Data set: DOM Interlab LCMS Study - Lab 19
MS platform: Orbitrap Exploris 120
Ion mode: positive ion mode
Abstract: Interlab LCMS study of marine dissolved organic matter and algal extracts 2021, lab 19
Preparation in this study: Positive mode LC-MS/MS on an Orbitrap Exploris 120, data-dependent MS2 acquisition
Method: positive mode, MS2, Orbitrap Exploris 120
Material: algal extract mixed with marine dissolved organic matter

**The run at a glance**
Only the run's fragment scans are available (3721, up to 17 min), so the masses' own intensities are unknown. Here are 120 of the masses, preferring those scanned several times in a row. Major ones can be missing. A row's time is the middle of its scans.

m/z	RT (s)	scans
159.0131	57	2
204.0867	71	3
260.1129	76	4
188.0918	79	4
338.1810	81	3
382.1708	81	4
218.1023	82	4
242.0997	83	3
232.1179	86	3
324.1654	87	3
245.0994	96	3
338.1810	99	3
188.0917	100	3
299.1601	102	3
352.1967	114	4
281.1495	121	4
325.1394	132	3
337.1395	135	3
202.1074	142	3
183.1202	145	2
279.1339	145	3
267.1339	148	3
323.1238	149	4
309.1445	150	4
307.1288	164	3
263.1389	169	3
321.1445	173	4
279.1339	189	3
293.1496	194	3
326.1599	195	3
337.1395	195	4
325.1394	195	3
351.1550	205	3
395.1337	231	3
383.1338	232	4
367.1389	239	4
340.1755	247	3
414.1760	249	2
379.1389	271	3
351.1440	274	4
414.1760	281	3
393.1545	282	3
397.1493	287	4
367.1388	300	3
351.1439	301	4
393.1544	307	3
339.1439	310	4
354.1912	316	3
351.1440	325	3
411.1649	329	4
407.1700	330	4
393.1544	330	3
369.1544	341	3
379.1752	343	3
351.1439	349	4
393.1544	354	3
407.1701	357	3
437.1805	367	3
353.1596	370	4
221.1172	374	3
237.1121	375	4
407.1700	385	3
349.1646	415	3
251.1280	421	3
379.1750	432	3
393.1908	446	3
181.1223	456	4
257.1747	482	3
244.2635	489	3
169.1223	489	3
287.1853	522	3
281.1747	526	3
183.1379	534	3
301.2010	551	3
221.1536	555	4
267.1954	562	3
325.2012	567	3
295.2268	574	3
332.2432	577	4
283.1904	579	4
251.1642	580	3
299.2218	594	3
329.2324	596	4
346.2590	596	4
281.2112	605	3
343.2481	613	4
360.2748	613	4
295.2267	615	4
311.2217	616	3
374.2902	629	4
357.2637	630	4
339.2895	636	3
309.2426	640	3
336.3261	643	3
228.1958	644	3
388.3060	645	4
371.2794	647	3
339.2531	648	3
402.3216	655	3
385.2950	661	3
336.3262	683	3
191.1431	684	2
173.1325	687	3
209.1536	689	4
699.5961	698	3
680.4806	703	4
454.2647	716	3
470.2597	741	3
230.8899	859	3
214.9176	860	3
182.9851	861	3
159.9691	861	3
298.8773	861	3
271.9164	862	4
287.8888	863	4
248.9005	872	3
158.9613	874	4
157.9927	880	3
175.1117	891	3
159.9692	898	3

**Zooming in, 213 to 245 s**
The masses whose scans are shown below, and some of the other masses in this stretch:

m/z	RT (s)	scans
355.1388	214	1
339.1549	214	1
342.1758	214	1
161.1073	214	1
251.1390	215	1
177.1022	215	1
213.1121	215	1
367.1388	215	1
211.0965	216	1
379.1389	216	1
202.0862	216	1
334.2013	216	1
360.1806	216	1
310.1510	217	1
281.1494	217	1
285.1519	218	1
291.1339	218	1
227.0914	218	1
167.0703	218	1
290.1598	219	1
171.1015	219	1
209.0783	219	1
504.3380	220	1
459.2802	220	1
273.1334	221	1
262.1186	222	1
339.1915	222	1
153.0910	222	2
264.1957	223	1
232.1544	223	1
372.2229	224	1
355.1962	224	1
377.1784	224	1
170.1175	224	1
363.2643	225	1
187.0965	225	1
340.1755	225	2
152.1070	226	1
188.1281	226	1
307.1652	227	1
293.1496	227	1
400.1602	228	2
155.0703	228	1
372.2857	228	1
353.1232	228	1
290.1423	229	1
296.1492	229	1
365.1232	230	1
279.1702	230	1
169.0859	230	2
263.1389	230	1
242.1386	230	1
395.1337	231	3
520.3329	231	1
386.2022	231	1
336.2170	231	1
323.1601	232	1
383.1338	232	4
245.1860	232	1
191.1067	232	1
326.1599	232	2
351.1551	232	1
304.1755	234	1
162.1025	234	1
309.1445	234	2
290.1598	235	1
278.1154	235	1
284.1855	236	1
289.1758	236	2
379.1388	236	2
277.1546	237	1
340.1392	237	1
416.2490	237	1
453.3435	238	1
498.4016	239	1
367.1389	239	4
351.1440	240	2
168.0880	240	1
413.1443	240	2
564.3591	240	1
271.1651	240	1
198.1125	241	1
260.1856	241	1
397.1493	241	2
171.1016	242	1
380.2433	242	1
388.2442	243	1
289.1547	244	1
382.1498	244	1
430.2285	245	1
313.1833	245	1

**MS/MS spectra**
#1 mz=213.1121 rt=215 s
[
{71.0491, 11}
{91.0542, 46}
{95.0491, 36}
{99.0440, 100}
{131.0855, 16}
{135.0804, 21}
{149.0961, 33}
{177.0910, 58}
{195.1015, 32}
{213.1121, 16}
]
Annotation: The ion is C11H17O4+.

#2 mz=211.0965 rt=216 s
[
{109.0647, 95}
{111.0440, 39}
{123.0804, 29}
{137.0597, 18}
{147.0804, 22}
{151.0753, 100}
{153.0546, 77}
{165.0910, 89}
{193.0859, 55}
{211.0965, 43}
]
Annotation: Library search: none. No formula scored well. Neutral losses: H2O to 193.0859, CH2O2 to 165.0910, C2H4O2 to 151.0753, CH2O2 + H2O to 147.0804. By mass alone: 165.0910 C10H13O2+, 153.0546 C8H9O3+, 151.0753 C9H11O2+, 111.0440 C6H7O2+, 109.0647 C7H9O+.

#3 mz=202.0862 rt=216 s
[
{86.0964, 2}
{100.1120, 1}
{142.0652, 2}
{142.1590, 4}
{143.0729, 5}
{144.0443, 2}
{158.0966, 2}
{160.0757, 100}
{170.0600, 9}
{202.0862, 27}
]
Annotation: The ion is C12H12NO2+.

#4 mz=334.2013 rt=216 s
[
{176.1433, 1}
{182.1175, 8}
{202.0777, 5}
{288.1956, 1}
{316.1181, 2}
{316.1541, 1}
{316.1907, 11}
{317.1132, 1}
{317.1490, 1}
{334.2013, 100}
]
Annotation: Ion C19H28NO4+, likely [M+H]+ of C19H27NO4; structure open.
Candidates for C19H27NO4 [M+H]+, with the chance of each: Drotebanol, COc1ccc2c(c1OC)C13CCN(C)C(C2)C1(O)CCC(O)C3 (0.51); C=C1CC(O)C2C(OC(=O)C2N2CCCCC2)C2C(C)C(=O)CC12 (0.06); not listed (0.43)

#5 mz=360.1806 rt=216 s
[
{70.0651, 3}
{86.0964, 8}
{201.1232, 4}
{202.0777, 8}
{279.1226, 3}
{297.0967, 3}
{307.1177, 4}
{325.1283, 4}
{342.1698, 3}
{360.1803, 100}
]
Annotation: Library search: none. No formula scored well. Neutral losses: H2O to 342.1698. By mass alone: 86.0964 C5H12N+, 70.0651 C4H8N+. Commonly read as 86.0964 (leucine or isoleucine immonium), 70.0651 (proline immonium), though other structures fit.

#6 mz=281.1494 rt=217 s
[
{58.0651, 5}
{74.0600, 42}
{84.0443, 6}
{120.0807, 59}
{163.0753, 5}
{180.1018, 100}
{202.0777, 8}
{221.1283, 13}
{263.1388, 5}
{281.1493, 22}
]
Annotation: Ion C14H21N2O4+, likely [M+H]+ of C14H20N2O4; structure open.
Candidates for C14H20N2O4 [M+H]+, with the chance of each: COC(=O)C(Cc1ccccc1)NC(=O)C(N)C(C)O (in silico) (0.21); not listed (0.79)

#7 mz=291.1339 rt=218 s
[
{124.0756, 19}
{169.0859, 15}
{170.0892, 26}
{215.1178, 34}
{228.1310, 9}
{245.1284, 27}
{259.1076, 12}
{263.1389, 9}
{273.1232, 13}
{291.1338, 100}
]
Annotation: The ion is C15H19N2O4+.

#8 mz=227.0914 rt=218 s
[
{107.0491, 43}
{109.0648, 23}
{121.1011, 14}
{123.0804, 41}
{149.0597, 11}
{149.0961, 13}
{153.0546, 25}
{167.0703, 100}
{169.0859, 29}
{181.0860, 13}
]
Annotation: Ion C11H15O5+, likely [M+H]+ of C11H14O5; structure open.

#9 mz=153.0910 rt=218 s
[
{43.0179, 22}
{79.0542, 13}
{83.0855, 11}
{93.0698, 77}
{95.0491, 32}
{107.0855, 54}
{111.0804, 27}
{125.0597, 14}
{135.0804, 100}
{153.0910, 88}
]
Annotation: The ion is C9H13O2+.

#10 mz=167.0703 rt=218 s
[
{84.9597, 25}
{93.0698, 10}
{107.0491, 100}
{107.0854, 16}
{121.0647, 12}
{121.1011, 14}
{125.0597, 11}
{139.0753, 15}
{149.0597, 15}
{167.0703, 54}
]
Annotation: The ion is C9H11O3+.

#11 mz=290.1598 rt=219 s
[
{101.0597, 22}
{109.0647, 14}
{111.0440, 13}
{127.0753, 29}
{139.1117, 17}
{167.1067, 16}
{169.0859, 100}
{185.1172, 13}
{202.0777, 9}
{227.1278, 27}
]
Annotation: The ion is C13H24NO6+.

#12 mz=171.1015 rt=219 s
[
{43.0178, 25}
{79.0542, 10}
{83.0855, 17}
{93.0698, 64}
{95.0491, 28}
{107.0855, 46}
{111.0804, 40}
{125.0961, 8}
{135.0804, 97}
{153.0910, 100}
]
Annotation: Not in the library, but it fragments like a known compound (CC=CC(CC(=O)O)CC(=O)O) offset by -1.9793 = +CH2 -O. Ion C9H15O3+, neutral C9H14O3. The scaffold is a hypothesis.

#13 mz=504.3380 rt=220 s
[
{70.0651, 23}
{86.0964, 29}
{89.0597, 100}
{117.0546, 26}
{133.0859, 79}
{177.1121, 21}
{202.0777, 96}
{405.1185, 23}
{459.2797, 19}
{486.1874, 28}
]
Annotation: Tentative composition C22H50NO11+. This spectrum alone may not be enough to confirm it.

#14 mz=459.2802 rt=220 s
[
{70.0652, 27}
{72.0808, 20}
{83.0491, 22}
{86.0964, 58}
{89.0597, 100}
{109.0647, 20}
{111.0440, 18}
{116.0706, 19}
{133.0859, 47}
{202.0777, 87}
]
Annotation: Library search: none. No formula scored well. By mass alone: 133.0859 C6H13O3+, 89.0597 C4H9O2+, 86.0964 C5H12N+, 83.0491 C5H7O+, 70.0652 C4H8N+. Commonly read as 133.0859 (polyethylene glycol unit), 89.0597 (polyethylene glycol unit), 86.0964 (leucine or isoleucine immonium), though other structures fit.

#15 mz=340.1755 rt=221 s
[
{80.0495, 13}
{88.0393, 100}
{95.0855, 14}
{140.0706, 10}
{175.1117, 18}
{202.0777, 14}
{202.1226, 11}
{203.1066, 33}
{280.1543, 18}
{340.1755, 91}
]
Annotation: Ion C17H26NO6+, likely [M+H]+ of C17H25NO6; structure open.

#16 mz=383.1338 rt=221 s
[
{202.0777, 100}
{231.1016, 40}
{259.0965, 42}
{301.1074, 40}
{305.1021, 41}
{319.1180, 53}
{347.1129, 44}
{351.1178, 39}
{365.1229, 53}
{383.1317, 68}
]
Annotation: The ion is C18H23O9+.

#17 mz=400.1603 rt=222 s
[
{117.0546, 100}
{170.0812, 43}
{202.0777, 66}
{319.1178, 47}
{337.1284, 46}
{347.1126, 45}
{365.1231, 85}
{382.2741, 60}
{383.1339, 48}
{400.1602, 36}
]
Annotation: The ion is C18H26NO9+.

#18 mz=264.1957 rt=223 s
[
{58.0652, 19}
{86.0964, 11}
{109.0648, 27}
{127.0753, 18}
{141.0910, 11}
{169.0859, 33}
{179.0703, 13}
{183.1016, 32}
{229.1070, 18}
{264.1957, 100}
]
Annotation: The ion is C16H26NO2+.

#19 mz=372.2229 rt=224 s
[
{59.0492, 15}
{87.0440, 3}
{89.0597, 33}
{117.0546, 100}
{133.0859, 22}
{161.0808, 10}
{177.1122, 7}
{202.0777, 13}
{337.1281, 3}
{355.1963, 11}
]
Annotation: Likely COC(=O)COCCOCCOCCOCCOCCOCCO (C15H30O9, [M+NH4]+).
Candidates for C15H30O9 [M+NH4]+, with the chance of each: COC(=O)COCCOCCOCCOCCOCCOCCO (0.72); O=C(O)CCOCCOCCOCCOCCOCCOCCO (0.05); not listed (0.23)

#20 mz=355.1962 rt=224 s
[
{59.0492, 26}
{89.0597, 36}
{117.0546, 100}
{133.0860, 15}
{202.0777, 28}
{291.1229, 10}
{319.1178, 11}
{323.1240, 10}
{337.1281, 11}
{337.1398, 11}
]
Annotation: Comes out with scan 19, and the two masses fit one molecule, C15H30O9, as [M+NH4]+ there and [M+H]+ here. Tentatively COC(=O)COCCOCCOCCOCCOCCOCCO or a related isomer (C15H30O9, [M+H]+).
Candidates for C15H30O9 [M+H]+, with the chance of each: COC(=O)COCCOCCOCCOCCOCCOCCO (0.26); not listed (0.74)

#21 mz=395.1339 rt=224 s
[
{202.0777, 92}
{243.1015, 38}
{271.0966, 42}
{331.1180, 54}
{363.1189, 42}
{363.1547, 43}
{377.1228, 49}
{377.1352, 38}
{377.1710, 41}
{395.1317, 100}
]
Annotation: Formula only (level 4): C19H22O9, [M+H]+.

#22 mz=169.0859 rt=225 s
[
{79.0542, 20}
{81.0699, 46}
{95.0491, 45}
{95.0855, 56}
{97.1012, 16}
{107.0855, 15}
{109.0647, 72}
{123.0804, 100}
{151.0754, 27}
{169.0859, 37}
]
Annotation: The ion is C9H13O3+.

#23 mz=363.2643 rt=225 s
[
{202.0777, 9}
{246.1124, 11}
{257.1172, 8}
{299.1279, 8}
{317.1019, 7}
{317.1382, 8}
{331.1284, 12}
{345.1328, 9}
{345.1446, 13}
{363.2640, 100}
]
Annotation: Reads as calcium adduct ion (CaC15H39N4O3+).

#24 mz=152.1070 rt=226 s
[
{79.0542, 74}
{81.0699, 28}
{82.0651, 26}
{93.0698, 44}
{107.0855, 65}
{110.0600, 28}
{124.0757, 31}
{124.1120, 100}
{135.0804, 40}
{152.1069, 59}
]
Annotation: The ion is C9H14NO+.

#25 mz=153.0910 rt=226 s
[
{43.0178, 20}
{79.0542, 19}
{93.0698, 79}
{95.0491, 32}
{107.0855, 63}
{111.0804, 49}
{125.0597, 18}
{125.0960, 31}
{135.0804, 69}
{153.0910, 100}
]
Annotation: The ion is C9H13O2+. May be an in-source fragment.

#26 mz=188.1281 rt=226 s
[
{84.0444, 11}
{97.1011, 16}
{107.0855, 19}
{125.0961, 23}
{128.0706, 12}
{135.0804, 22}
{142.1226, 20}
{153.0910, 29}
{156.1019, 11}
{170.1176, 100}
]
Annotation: Ion C9H18NO3+, likely [M+H]+ of C9H17NO3; structure open. Class: Fatty Acyls.
Candidates for C9H17NO3 [M+H]+, with the chance of each: 9-amino-9-oxononanoic acid, NC(=O)CCCCCCCC(=O)O (0.52); 8-amino-7-oxononanoic acid, CC(N)C(=O)CCCCCC(=O)O (0.07); 8-amino-2-methyl-8-oxooctanoic acid, CC(CCCCCC(N)=O)C(=O)O (0.05); not listed (0.36)

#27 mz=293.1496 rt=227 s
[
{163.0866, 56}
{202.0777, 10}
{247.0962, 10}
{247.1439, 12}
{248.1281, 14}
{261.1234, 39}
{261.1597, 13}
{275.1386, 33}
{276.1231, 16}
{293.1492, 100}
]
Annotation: The ion is C15H21N2O4+.

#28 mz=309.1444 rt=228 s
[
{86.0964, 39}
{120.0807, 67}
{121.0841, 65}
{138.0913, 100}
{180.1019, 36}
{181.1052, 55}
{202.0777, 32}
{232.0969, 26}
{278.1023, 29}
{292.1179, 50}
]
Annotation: Ion C15H21N2O5+, likely [M+H]+ of C15H20N2O5; structure open.
Candidates for C15H20N2O5 [M+H]+, with the chance of each: COC(=O)C(Cc1ccccc1)NC(=O)CCC(N)C(=O)O (in silico) (0.21); COC(=O)C(Cc1ccccc1)NC(=O)C(N)CCC(=O)O (0.04); not listed (0.75)

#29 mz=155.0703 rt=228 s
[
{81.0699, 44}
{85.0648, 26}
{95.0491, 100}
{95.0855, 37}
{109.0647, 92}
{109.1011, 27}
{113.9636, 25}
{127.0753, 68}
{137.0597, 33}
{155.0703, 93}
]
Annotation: The ion is C8H11O3+.

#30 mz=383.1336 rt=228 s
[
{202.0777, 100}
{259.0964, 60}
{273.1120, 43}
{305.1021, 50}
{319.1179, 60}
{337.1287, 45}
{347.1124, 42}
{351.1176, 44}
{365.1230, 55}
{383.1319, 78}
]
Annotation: Ion C18H23O9+, likely [M+H]+ of C18H22O9; structure open.

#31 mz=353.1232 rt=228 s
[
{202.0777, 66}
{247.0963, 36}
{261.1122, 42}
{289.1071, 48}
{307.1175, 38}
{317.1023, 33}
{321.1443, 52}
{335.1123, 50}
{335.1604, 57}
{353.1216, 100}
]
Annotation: Ion C17H21O8+, likely [M+H]+ of C17H20O8; structure open.

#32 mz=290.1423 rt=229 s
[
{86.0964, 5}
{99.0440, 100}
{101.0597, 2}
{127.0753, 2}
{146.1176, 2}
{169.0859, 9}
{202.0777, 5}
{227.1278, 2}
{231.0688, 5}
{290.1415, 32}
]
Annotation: Tentative composition C13H24NO4S+.

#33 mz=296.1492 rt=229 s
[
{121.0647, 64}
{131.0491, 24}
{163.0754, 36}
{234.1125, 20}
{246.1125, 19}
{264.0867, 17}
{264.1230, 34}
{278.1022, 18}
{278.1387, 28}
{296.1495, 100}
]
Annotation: Ion C15H22NO5+, likely [M+H]+ of C15H21NO5; structure open.

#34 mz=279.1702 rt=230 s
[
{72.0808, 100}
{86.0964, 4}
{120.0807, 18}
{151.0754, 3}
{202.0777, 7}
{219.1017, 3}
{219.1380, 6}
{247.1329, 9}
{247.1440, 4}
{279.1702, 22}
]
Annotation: Ion C15H23N2O3+, likely [M+H]+ of C15H22N2O3; structure open.

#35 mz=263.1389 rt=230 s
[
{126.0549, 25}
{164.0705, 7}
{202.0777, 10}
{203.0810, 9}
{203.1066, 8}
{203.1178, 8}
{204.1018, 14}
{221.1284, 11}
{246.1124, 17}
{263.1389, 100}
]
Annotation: Tentative composition C14H19N2O3+. May be an in-source fragment.

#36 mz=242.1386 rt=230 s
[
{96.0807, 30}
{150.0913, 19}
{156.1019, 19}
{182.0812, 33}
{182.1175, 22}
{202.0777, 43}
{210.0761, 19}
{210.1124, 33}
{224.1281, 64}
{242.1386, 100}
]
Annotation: Ion C12H20NO4+, likely [M+H]+ of C12H19NO4; structure open.

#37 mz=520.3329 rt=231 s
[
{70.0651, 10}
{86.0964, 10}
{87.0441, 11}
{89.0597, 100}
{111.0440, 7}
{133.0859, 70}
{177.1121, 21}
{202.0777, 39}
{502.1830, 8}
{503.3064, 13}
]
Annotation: Tentative composition C22H50NO12+.

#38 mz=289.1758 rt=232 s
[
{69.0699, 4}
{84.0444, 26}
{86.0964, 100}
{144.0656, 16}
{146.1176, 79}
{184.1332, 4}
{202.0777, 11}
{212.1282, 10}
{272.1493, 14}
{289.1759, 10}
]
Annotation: Ion C13H25N2O5+, likely [M+H]+ of C13H24N2O5; structure open. Class: Carboxylic acids and derivatives.
Candidates for C13H24N2O5 [M+H]+, with the chance of each: COC(=O)C(N)CCC(=O)NC(CC(C)C)C(=O)OC (in silico) (0.13); not listed (0.87)

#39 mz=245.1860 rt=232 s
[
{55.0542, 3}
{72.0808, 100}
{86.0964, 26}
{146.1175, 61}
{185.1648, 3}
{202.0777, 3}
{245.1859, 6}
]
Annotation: Ion C12H25N2O3+, likely [M+H]+ of C12H24N2O3; structure open.

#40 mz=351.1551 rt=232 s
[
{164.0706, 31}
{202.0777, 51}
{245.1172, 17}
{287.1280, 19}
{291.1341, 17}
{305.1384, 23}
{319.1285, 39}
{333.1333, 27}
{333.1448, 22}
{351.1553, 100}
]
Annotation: The ion is C17H23N2O6+.

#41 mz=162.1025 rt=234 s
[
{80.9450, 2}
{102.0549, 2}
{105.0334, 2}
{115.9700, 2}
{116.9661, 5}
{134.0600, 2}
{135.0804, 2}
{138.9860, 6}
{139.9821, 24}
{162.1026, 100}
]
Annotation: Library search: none. No formula scored well. By mass alone: 135.0804 C9H11O+.

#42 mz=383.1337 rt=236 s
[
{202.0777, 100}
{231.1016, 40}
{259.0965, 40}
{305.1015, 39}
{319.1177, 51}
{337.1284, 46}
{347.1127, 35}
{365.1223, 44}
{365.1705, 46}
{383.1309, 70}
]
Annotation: The ion is C18H23O9+.

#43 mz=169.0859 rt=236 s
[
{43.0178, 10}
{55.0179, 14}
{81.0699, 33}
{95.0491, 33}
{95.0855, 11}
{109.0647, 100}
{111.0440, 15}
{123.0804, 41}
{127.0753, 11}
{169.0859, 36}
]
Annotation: The ion is C9H13O3+.

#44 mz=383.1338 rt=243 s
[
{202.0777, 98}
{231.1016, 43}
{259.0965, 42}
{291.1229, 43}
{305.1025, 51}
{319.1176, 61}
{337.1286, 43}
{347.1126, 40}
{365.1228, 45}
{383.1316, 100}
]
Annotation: Ion C18H23O9+, likely [M+H]+ of C18H22O9; structure open.

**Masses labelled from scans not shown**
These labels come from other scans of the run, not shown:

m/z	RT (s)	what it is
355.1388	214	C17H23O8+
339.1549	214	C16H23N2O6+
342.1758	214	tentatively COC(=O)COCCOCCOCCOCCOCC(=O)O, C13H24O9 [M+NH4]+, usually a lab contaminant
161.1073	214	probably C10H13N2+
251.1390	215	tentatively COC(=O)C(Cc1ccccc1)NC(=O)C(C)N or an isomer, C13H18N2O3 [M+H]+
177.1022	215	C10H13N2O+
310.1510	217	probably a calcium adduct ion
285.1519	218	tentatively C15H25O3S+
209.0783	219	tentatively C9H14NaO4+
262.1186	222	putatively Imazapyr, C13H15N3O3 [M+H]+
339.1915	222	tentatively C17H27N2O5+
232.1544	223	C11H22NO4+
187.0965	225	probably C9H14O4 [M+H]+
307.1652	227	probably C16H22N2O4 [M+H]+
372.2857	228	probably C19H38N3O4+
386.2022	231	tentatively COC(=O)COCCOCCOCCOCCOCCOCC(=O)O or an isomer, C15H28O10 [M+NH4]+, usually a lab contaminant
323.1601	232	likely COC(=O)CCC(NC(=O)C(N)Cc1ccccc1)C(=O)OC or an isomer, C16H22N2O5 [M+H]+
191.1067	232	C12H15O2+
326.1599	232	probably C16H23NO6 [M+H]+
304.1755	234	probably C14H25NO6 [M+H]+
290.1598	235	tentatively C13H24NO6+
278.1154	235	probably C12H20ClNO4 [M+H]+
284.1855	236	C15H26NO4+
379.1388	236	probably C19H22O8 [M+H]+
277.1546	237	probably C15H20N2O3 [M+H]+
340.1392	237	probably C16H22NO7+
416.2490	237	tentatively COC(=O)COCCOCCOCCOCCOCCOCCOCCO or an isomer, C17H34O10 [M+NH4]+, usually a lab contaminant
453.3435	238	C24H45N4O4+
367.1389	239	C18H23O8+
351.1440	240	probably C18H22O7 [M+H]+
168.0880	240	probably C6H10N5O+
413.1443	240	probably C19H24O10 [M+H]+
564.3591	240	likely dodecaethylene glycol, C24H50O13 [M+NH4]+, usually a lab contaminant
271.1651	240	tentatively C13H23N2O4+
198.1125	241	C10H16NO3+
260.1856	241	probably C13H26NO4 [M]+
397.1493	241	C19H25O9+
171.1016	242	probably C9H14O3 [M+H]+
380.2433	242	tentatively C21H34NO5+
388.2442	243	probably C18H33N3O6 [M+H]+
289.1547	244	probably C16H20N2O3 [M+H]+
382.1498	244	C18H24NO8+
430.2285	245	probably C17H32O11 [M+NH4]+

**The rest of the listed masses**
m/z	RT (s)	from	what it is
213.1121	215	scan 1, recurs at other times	C11H17O4+ (perhaps background, or a peak's tail)
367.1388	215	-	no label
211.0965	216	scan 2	no label
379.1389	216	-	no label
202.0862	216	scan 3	C12H12NO2+
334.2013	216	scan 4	probably C19H27NO4 [M+H]+
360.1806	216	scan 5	no label
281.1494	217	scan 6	probably C14H20N2O4 [M+H]+
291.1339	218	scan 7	C15H19N2O4+
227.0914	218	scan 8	probably C11H14O5 [M+H]+
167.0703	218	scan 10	C9H11O3+
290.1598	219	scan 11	C13H24NO6+
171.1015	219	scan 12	C9H15O3+
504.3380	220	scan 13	tentatively C22H50NO11+, in a PEG-type series, so probably a contaminant
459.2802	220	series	likely an ethoxylated polymer, in a series with steps of C2H4O
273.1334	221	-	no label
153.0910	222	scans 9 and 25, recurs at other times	C9H13O2+ (perhaps background, or a peak's tail)
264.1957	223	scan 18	probably C16H26NO2+
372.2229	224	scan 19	likely COC(=O)COCCOCCOCCOCCOCCOCCO, C15H30O9 [M+NH4]+, usually a lab contaminant
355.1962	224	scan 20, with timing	probably [M+H]+ of the molecule that gives 372.2229 (likely COC(=O)COCCOCCOCCOCCOCCOCCO), usually a lab contaminant
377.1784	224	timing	probably [M+Na]+ of the molecule that gives 372.2229 (likely COC(=O)COCCOCCOCCOCCOCCOCCO), usually a lab contaminant
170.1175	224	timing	probably [M+H-H2O]+ of the molecule that gives 188.1281 (C9H17NO3)
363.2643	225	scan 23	probably a calcium adduct ion
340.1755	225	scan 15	probably C17H25NO6 [M+H]+
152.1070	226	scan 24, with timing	probably [M+H-2H2O]+ of the molecule that gives 188.1281 (C9H17NO3)
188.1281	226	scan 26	probably C9H17NO3 [M+H]+
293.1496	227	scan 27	C15H21N2O4+
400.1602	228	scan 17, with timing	probably [M+NH4]+ of the molecule that gives 383.1338 (C18H22O9)
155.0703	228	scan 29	C8H11O3+
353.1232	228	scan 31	probably C17H20O8 [M+H]+
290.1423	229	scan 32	tentatively C13H24NO4S+
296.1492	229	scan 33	probably C15H21NO5 [M+H]+
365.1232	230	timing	probably [M+H-H2O]+ of the molecule that gives 383.1338 (C18H22O9)
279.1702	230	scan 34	probably C15H22N2O3 [M+H]+
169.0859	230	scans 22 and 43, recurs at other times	C9H13O3+ (perhaps background, or a peak's tail)
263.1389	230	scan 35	tentatively C14H19N2O3+
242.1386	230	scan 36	probably C12H19NO4 [M+H]+
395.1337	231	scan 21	probably C19H22O9 [M+H]+
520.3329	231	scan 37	tentatively C22H50NO12+
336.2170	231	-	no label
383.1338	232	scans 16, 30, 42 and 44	probably C18H22O9 [M+H]+
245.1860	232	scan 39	probably C12H24N2O3 [M+H]+
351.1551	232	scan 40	C17H23N2O6+
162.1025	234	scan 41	no label
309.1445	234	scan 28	probably C15H20N2O5 [M+H]+
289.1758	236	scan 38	probably C13H24N2O5 [M+H]+
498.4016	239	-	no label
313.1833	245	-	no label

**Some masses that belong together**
- At 224 s, 3 masses probably come from one molecule, likely COC(=O)COCCOCCOCCOCCOCCOCCO (C15H30O9), usually a lab contaminant: 372.2229 [M+NH4]+, 355.1962 [M+H]+ and 377.1784 [M+Na]+.
- At 226 s, 3 masses probably come from one molecule, C9H17NO3: 188.1281 [M+H]+, 170.1175 [M+H-H2O]+ and 152.1070 [M+H-2H2O]+.
- At 232 s, 3 masses probably come from one molecule, C18H22O9: 383.1338 [M+H]+, 400.1602 [M+NH4]+ and 365.1232 [M+H-H2O]+.